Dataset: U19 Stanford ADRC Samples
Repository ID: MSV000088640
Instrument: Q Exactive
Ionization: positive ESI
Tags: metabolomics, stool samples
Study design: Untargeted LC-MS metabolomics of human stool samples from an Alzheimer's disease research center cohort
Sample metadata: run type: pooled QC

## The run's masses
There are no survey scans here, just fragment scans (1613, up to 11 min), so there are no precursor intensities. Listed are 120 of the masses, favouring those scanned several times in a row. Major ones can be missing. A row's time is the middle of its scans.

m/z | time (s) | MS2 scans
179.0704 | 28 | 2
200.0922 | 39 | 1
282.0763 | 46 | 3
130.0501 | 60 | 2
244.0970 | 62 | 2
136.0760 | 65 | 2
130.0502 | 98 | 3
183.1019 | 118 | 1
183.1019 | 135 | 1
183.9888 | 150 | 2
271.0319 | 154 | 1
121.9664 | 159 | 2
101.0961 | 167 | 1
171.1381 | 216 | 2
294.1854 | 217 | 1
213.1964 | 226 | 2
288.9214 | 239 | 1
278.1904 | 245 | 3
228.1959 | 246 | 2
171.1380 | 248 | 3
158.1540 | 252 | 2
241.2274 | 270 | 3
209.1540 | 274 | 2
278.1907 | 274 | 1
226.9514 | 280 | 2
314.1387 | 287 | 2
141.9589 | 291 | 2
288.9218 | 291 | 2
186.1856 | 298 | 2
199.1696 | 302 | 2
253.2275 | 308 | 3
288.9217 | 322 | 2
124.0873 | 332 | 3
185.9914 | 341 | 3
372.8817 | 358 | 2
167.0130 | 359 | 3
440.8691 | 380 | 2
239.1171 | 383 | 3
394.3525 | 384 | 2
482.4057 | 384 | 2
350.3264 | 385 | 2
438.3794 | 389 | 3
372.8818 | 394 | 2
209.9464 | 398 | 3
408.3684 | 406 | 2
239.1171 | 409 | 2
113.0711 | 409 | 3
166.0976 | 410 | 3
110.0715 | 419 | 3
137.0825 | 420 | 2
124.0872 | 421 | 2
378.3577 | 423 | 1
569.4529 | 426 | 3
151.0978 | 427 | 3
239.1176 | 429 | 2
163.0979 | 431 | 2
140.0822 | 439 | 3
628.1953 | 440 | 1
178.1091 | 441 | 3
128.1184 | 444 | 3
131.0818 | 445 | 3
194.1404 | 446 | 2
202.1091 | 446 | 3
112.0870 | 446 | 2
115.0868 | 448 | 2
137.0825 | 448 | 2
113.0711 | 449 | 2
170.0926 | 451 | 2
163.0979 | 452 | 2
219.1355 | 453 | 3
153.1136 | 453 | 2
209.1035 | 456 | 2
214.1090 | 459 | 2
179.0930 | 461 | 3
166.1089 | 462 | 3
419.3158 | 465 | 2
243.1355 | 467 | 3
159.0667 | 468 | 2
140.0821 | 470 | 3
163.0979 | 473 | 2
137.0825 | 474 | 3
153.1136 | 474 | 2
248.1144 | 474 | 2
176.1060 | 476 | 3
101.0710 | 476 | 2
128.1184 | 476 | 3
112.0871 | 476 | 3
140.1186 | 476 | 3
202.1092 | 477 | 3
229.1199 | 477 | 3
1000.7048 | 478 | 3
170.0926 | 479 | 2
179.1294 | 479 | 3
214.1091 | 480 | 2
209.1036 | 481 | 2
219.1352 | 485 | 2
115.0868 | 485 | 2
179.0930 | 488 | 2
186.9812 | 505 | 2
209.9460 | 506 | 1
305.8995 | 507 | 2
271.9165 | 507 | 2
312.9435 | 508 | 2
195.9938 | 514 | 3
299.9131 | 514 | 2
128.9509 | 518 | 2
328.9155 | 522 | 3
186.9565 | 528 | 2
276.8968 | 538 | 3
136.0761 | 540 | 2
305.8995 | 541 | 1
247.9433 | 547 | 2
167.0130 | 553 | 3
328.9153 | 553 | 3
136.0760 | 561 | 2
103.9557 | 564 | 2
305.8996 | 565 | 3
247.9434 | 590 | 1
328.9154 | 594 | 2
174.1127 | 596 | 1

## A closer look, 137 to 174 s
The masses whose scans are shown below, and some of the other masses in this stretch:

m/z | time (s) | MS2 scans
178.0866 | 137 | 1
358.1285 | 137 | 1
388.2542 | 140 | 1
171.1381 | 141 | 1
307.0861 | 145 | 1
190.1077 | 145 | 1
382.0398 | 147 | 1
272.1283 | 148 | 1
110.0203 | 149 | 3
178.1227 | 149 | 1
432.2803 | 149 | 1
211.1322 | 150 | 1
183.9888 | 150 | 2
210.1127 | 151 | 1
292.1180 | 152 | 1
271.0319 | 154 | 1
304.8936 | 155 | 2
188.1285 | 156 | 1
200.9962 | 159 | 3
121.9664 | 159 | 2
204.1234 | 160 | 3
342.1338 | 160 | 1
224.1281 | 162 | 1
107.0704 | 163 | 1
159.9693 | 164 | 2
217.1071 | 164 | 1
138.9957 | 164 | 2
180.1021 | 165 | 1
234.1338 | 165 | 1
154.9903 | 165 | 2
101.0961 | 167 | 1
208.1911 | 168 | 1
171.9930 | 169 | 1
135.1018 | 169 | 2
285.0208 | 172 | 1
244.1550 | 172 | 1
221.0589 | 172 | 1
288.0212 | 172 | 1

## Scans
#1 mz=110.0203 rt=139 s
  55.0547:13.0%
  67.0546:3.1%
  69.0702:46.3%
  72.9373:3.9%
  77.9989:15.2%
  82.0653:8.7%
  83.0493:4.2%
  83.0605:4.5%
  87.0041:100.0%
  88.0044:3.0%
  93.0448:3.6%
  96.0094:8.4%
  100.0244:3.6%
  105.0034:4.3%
Likely inorganic or metal-containing ion. A better scan would help confirm this. Estimated probability 0.89.

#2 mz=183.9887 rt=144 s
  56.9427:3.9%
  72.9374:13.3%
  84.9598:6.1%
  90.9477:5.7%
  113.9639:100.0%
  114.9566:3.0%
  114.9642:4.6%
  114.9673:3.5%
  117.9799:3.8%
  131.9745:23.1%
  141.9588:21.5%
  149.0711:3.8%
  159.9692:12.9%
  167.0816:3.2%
Likely inorganic or metal-containing ion. Estimated probability 0.80.

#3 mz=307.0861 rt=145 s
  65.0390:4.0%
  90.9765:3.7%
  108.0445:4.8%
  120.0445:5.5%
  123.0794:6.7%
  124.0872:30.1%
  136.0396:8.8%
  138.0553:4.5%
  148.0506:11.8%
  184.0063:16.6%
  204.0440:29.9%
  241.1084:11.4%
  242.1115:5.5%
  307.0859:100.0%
Likely Cc1cc(C)nc(NS(=O)(=O)c2ccc(NC=O)cc2)n1 (C13H14N4O3S, [M+H]+). Estimated probability 0.72. Likely class: Benzene and substituted derivatives.
Chance of each structure for C13H14N4O3S [M+H]+:
  Cc1cc(C)nc(NS(=O)(=O)c2ccc(NC=O)cc2)n1, p=0.72
  other, p=0.28
Annotated peaks:
  65.0390 C5H5+
  108.0445 C6H6NO+ (C7H9N3O2S lost)
  120.0445 C7H6NO+ from *c1ccc(NC=O)cc1
  123.0794 C6H9N3+•
  124.0872 C6H10N3+ from *Nc1nc(C)cc(C)n1
  136.0396 C7H6NO2+ (C6H9N3OS lost)
  138.0553 C7H8NO2+ (C6H7N3OS lost)
  148.0506 C7H6N3O+ (C6H9NO2S lost)
  184.0063 C7H6NO3S+ from *S(=O)(=O)c1ccc(NC=O)cc1
  204.0440 C6H10N3O3S+ (C7H5N lost)
  241.1084 C13H13N4O+ (H2O2S lost)
  307.0859 C13H15N4O3S+ (precursor)

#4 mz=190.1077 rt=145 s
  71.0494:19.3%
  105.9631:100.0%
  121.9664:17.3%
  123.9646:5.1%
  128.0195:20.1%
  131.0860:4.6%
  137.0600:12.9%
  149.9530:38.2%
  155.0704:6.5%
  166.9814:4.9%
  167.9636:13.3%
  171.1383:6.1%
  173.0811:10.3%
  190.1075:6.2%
Best ion formula, uncertain: C8H16NO4+. Some main peaks are unassigned, so the spectrum may be mixed.

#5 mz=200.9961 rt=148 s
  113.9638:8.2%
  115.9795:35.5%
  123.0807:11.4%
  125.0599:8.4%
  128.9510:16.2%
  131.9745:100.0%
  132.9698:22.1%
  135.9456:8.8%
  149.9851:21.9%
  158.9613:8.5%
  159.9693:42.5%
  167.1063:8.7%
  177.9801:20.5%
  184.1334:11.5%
Likely inorganic or metal-containing ion. Estimated probability 0.80.

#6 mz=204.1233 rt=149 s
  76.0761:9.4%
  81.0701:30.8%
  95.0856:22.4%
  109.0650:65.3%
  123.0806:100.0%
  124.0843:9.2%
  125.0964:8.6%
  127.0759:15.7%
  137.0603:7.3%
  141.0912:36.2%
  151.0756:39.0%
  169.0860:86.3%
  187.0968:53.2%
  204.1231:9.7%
Ion formula C9H18NO4+; adduct and structure open. Estimated probability 1.00.
Annotated peaks:
  81.0701 C6H9+ (C3H9NO4 lost)
  95.0856 C7H11+ (C2H7NO4 lost)
  109.0650 C7H9O+
  123.0806 C8H11O+
  125.0964 C8H13O+ (CH5NO3 lost)
  127.0759 C7H11O2+ (C2H7NO2 lost)
  137.0603 C8H9O2+
  141.0912 C8H13O2+ (CH5NO2 lost)
  151.0756 C9H11O2+ (2 H2O + NH3 lost)
  169.0860 C9H13O3+ (H2O + NH3 lost)
  187.0968 C9H15O4+ (NH3 lost)
  204.1231 C9H18NO4+ (precursor)

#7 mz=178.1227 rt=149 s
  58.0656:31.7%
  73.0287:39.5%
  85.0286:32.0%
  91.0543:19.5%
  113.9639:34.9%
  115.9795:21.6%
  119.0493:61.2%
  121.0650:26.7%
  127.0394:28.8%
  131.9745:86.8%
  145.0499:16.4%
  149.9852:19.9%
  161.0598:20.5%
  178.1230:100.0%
Precursor loses C3H9N to 119.0493. Low-mass fragments fit 121.0650 C8H9O+, 91.0543 C7H7+, 58.0656 C3H8N+.

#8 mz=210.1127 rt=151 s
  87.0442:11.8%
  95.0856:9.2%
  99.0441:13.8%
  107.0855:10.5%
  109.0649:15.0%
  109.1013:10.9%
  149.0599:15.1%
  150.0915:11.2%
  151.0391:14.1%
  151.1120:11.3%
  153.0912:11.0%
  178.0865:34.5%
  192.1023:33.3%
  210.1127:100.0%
Ion formula C11H16NO3+; adduct and structure open. Estimated probability 0.99.
Chance of each structure for C11H15NO3 [M+H]+:
  CN1C(=O)C2(C)C3CCC(O3)C2(C)C1=O, p=0.26
  other, p=0.74
Annotated peaks:
  87.0442 C4H7O2+ (C7H9NO lost)
  95.0856 C7H11+ (C4H5NO3 lost)
  99.0441 C5H7O2+ (C6H9NO lost)
  107.0855 C8H11+ (C3H5NO3 lost)
  109.0649 C7H9O+ (C4H7NO2 lost)
  109.1013 C8H13+ (C3H3NO3 lost)
  149.0599 C9H9O2+ (C2H7NO lost)
  150.0915 C9H12NO+ (C2H4O2 lost)
  151.0391 C8H7O3+ (C3H9N lost)
  151.1120 C10H15O+ (CHNO2 lost)
  153.0912 C9H13O2+ (C2H3NO lost)
  178.0865 C10H12NO2+ (CH4O lost)
  192.1023 C11H14NO2+ (H2O lost)
  210.1127 C11H16NO3+ (precursor)

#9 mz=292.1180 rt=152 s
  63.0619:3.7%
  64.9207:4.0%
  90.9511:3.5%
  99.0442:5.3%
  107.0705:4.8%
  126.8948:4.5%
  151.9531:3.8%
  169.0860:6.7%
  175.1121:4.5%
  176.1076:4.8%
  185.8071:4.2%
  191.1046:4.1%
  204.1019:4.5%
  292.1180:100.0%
Best ion formula, uncertain: C15H18NO5+. Estimated probability 0.66.
Annotated peaks:
  99.0442 C5H7O2+ (C10H11NO3 lost)
  107.0705 C4H11O3+ (C11H7NO2 lost)
  169.0860 C9H13O3+ (C6H5NO2 lost)
  175.1121 C12H15O+ (C3H3NO4 lost)
  176.1076 C11H14NO+ (C4H4O4 lost)
  204.1019 C12H14NO2+ (C3H4O3 lost)
  292.1180 C15H18NO5+ (precursor)

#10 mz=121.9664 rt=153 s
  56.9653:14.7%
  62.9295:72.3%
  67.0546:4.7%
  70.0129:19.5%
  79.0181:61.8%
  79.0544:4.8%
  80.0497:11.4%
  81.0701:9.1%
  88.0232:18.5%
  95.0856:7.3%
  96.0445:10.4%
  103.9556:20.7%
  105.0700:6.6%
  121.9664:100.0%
Precursor loses H2O to 103.9556.

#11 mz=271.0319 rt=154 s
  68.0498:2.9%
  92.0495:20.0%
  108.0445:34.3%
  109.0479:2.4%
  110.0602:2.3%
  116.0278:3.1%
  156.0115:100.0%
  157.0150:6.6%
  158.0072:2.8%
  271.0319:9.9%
Level 2: sulfamethizole | C9H10N4O2S2 | [M+H]+ | Cc1nnc(NS(=O)(=O)c2ccc(N)cc2)s1. (Benzenoids > Benzene and substituted derivatives).
Annotated peaks:
  92.0495 C6H6N+ from *c1ccc(N)cc1
  108.0445 C6H6NO+ (C3H5N3OS2 lost)
  116.0278 C3H6N3S+ (C6H5NO2S lost)
  156.0115 C6H6NO2S+ from *S(=O)(=O)c1ccc(N)cc1
  271.0319 C9H11N4O2S2+ (precursor)

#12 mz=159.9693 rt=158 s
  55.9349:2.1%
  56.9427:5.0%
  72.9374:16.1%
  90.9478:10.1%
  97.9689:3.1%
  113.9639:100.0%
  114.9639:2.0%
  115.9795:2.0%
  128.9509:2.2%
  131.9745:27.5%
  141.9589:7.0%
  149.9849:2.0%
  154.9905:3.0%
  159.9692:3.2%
Likely inorganic or metal-containing ion. Estimated probability 0.80.

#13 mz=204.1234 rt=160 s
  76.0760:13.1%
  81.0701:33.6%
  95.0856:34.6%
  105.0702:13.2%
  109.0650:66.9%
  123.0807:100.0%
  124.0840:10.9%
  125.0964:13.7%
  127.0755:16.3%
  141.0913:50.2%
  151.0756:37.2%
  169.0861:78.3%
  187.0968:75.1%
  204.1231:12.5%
Ion formula C9H18NO4+; adduct and structure open. Estimated probability 1.00.
Annotated peaks:
  81.0701 C6H9+ (C3H9NO4 lost)
  95.0856 C7H11+ (C2H7NO4 lost)
  105.0702 C8H9+
  109.0650 C7H9O+
  123.0807 C8H11O+
  125.0964 C8H13O+ (CH5NO3 lost)
  127.0755 C7H11O2+ (C2H7NO2 lost)
  141.0913 C8H13O2+ (CH5NO2 lost)
  151.0756 C9H11O2+ (2 H2O + NH3 lost)
  169.0861 C9H13O3+ (H2O + NH3 lost)
  187.0968 C9H15O4+ (NH3 lost)
  204.1231 C9H18NO4+ (precursor)

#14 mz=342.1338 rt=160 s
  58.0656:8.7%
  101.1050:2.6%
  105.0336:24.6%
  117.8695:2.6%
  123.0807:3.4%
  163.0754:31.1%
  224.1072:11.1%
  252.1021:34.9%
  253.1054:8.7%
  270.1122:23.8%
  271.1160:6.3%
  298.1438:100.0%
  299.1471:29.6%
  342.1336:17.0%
Best ion formula, uncertain: C19H20NO5+. Estimated probability 0.62.
Annotated peaks:
  58.0656 C3H8N+
  105.0336 C7H5O+
  163.0754 C10H11O2+ (C9H9NO3 lost)
  224.1072 C15H14NO+ (C4H6O4 lost)
  252.1021 C16H14NO2+ (C3H6O3 lost)
  270.1122 C16H16NO3+ (C3H4O2 lost)
  298.1438 C18H20NO3+ (CO2 lost)
  342.1336 C19H20NO5+ (precursor)

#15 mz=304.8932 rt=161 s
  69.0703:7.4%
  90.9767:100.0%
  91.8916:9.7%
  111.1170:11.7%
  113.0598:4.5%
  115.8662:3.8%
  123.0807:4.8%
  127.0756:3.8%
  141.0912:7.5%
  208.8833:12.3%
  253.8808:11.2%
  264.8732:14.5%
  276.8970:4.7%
Likely inorganic or metal-containing ion. Estimated probability 0.80.

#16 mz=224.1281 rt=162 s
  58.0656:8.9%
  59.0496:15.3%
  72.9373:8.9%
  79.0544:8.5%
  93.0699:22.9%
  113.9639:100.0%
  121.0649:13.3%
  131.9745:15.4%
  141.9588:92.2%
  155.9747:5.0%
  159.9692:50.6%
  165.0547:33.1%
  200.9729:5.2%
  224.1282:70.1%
Ion formula C12H18NO3+; adduct and structure open. A better scan would help confirm this. Some main peaks are unassigned, so the spectrum may be mixed.

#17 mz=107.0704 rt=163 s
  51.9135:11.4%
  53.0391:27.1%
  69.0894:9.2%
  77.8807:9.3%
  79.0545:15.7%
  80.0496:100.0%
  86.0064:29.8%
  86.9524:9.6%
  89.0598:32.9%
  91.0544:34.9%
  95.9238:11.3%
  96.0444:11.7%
Ion formula C4H11O3+; adduct and structure open. A better scan would help confirm this. Some main peaks are unassigned, so the spectrum may be mixed.

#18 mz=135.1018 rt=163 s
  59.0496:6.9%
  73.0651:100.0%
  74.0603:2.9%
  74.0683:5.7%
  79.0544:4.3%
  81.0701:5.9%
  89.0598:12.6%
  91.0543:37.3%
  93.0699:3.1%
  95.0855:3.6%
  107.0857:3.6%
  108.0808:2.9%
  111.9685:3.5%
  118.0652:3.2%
Likely 2-(2-Ethoxyethoxy)ethanol, CCOCCOCCO (C6H14O3, [M+H]+). Estimated probability 0.78. Likely class: Organooxygen compounds. A better scan would help confirm this.
Chance of each structure for C6H14O3 [M+H]+:
  2-(2-Ethoxyethoxy)ethanol, CCOCCOCCO, p=0.78
  other, p=0.22
Annotated peaks:
  59.0496 C3H7O+ (C3H8O2 lost)
  73.0651 C4H9O+ from *CCOCC
  81.0701 C6H9+ (3 H2O lost)
  89.0598 C4H9O2+ (C2H6O lost)

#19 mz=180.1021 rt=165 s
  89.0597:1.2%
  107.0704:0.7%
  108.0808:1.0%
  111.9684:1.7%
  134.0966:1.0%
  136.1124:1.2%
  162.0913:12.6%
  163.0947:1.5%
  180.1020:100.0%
Likely formula C10H13NO2 ([M+H]+, ion C10H14NO2+). Estimated probability 0.92.
Annotated peaks:
  108.0808 C7H10N+ (C3H4O2 lost)
  134.0966 C9H12N+ (CH2O2 lost)
  136.1124 C9H14N+ (CO2 lost)
  162.0913 C10H12NO+ (H2O lost)
  180.1020 C10H14NO2+ (precursor)

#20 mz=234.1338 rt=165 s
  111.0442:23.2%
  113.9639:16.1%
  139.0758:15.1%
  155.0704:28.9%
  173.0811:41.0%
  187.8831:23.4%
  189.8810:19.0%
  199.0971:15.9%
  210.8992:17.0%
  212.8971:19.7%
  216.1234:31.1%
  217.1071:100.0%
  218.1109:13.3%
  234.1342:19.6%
Ion formula C10H20NO5+; adduct and structure open. A better scan would help confirm this. Estimated probability 0.98.
Annotated peaks:
  111.0442 C6H7O2+
  139.0758 C8H11O2+
  155.0704 C8H11O3+
  173.0811 C8H13O4+ (C2H7NO lost)
  199.0971 C10H15O4+ (H2O + NH3 lost)
  216.1234 C10H18NO4+ (H2O lost)
  217.1071 C10H17O5+ (NH3 lost)
  234.1342 C10H20NO5+ (precursor)

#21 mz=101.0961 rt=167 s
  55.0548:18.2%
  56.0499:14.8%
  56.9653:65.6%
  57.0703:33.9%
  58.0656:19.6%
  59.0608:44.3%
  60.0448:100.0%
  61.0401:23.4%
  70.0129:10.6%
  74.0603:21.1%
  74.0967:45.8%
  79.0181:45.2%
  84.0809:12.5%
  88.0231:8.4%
Precursor loses C2H6O to 55.0548. Low-mass fragments fit 59.0608 C2H7N2+, 58.0656 C3H8N+, 57.0703 C4H9+, 56.0499 C3H6N+, 55.0548 C4H7+.

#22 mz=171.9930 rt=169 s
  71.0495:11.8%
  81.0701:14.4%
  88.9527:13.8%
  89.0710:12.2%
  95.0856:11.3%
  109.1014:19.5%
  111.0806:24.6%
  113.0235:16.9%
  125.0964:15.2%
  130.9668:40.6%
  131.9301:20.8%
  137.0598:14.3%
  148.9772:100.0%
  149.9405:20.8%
Unassigned.

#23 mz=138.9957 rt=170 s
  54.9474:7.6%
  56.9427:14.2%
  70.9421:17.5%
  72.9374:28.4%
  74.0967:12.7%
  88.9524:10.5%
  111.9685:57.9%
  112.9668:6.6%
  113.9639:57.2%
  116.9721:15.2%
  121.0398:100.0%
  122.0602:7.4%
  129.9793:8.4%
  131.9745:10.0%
Likely inorganic or metal-containing ion. Estimated probability 0.80.

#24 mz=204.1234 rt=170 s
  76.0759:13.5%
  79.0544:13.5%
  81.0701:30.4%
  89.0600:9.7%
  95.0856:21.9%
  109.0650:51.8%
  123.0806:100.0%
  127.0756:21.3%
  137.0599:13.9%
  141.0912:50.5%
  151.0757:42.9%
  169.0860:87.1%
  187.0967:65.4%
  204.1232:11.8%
Ion formula C9H18NO4+; adduct and structure open. Estimated probability 1.00.
Annotated peaks:
  79.0544 C6H7+
  81.0701 C6H9+ (C3H9NO4 lost)
  89.0600 C4H9O2+ (C5H9NO2 lost)
  95.0856 C7H11+ (C2H7NO4 lost)
  109.0650 C7H9O+
  123.0806 C8H11O+
  127.0756 C7H11O2+ (C2H7NO2 lost)
  137.0599 C8H9O2+
  141.0912 C8H13O2+ (CH5NO2 lost)
  151.0757 C9H11O2+ (2 H2O + NH3 lost)
  169.0860 C9H13O3+ (H2O + NH3 lost)
  187.0967 C9H15O4+ (NH3 lost)
  204.1232 C9H18NO4+ (precursor)

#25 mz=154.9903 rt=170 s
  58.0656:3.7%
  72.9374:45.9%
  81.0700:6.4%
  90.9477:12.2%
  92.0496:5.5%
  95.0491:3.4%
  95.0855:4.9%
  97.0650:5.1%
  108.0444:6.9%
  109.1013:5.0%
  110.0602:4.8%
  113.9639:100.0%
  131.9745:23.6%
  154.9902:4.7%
Likely inorganic or metal-containing ion. Estimated probability 0.80.

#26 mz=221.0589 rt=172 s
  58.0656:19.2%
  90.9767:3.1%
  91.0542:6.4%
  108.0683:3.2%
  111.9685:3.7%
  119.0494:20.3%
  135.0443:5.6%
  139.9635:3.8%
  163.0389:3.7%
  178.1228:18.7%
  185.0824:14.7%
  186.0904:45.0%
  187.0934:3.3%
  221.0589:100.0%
Likely formula C10H9ClN4 ([M+H]+, ion C10H10ClN4+). A better scan would help confirm this. Estimated probability 0.86.
Chance of each structure for C10H9ClN4 [M+H]+:
  4-N-(5-chloropyrimidin-2-yl)benzene-1,4-diamine, Nc1ccc(Nc2ncc(Cl)cn2)cc1, p=0.24
  Nc1ccc(Nc2nccc(Cl)n2)cc1 (in silico), p=0.11
  4-N-(6-chloropyridazin-3-yl)benzene-1,4-diamine, Nc1ccc(Nc2ccc(Cl)nn2)cc1, p=0.03
  other, p=0.62
Annotated peaks:
  91.0542 C7H7+ (C3H3ClN4 lost)
  185.0824 C10H9N4+ (HCl lost)
  186.0904 C10H10N4+•
  221.0589 C10H10ClN4+ (precursor)

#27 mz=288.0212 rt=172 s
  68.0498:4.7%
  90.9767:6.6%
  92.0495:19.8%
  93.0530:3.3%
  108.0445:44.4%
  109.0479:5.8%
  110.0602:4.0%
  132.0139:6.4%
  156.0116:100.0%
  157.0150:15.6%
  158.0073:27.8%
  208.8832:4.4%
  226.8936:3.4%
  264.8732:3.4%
[M+H]+ of C10H10ClN3O3S; best candidate, uncertain: Cc1onc(NS(=O)(=O)c2ccc(N)cc2)c1Cl. Estimated probability 0.67.
Chance of each structure for C10H10ClN3O3S [M+H]+:
  Cc1onc(NS(=O)(=O)c2ccc(N)cc2)c1Cl, p=0.67
  other, p=0.33
Annotated peaks:
  68.0498 C4H6N+
  92.0495 C6H6N+ (C4H5ClN2O3S lost)
  108.0445 C6H6NO+ (C4H5ClN2O2S lost)
  110.0602 C6H8NO+ (C4H3ClN2O2S lost)
  156.0116 C6H6NO2S+ (C4H5ClN2O lost)

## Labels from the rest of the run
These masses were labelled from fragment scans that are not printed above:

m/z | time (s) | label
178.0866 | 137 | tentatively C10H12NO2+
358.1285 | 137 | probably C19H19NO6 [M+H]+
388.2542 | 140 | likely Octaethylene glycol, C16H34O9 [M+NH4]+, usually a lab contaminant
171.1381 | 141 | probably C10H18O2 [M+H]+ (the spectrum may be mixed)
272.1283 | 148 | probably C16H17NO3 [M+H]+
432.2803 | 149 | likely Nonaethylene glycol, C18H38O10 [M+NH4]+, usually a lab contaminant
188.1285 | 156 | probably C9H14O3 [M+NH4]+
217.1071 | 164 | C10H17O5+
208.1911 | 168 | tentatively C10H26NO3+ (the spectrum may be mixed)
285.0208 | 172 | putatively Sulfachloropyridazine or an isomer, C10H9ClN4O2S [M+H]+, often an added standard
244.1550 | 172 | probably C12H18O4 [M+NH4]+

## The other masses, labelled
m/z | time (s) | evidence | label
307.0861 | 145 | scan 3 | likely Cc1cc(C)nc(NS(=O)(=O)c2ccc(NC=O)cc2)n1, C13H14N4O3S [M+H]+
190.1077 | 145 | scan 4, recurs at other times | tentatively C8H16NO4+ (the spectrum may be mixed) (perhaps background, or a peak's tail)
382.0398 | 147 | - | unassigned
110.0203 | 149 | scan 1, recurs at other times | probably an inorganic or metal-containing ion (perhaps background, or a peak's tail)
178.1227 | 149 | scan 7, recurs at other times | unassigned (perhaps background, or a peak's tail)
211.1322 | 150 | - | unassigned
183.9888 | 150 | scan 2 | probably an inorganic or metal-containing ion
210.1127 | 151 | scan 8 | C11H16NO3+
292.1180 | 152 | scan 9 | tentatively C15H18NO5+
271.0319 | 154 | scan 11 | putatively sulfamethizole, C9H10N4O2S2 [M+H]+, often an added standard
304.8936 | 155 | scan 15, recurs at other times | probably an inorganic or metal-containing ion (perhaps background, or a peak's tail)
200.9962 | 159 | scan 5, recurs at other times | probably an inorganic or metal-containing ion (perhaps background, or a peak's tail)
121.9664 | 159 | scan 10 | unassigned
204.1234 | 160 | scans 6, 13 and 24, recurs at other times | C9H18NO4+ (perhaps background, or a peak's tail)
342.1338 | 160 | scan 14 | tentatively C19H20NO5+
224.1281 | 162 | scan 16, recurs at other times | probably C12H18NO3+ (the spectrum may be mixed) (perhaps background, or a peak's tail)
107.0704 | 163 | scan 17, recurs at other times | probably C4H11O3+ (the spectrum may be mixed) (perhaps background, or a peak's tail)
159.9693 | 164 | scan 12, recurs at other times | probably an inorganic or metal-containing ion (perhaps background, or a peak's tail)
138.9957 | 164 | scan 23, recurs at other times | probably an inorganic or metal-containing ion (perhaps background, or a peak's tail)
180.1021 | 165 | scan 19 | probably C10H13NO2 [M+H]+
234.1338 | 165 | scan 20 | probably C10H20NO5+
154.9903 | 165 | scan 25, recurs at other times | probably an inorganic or metal-containing ion (perhaps background, or a peak's tail)
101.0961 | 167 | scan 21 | unassigned
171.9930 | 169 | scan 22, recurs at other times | unassigned (perhaps background, or a peak's tail)
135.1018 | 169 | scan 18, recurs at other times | likely 2-(2-Ethoxyethoxy)ethanol, C6H14O3 [M+H]+, usually a lab contaminant (perhaps background, or a peak's tail)
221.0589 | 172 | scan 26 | probably C10H9ClN4 [M+H]+
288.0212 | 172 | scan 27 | tentatively Cc1onc(NS(=O)(=O)c2ccc(N)cc2)c1Cl, C10H10ClN3O3S [M+H]+, often an added standard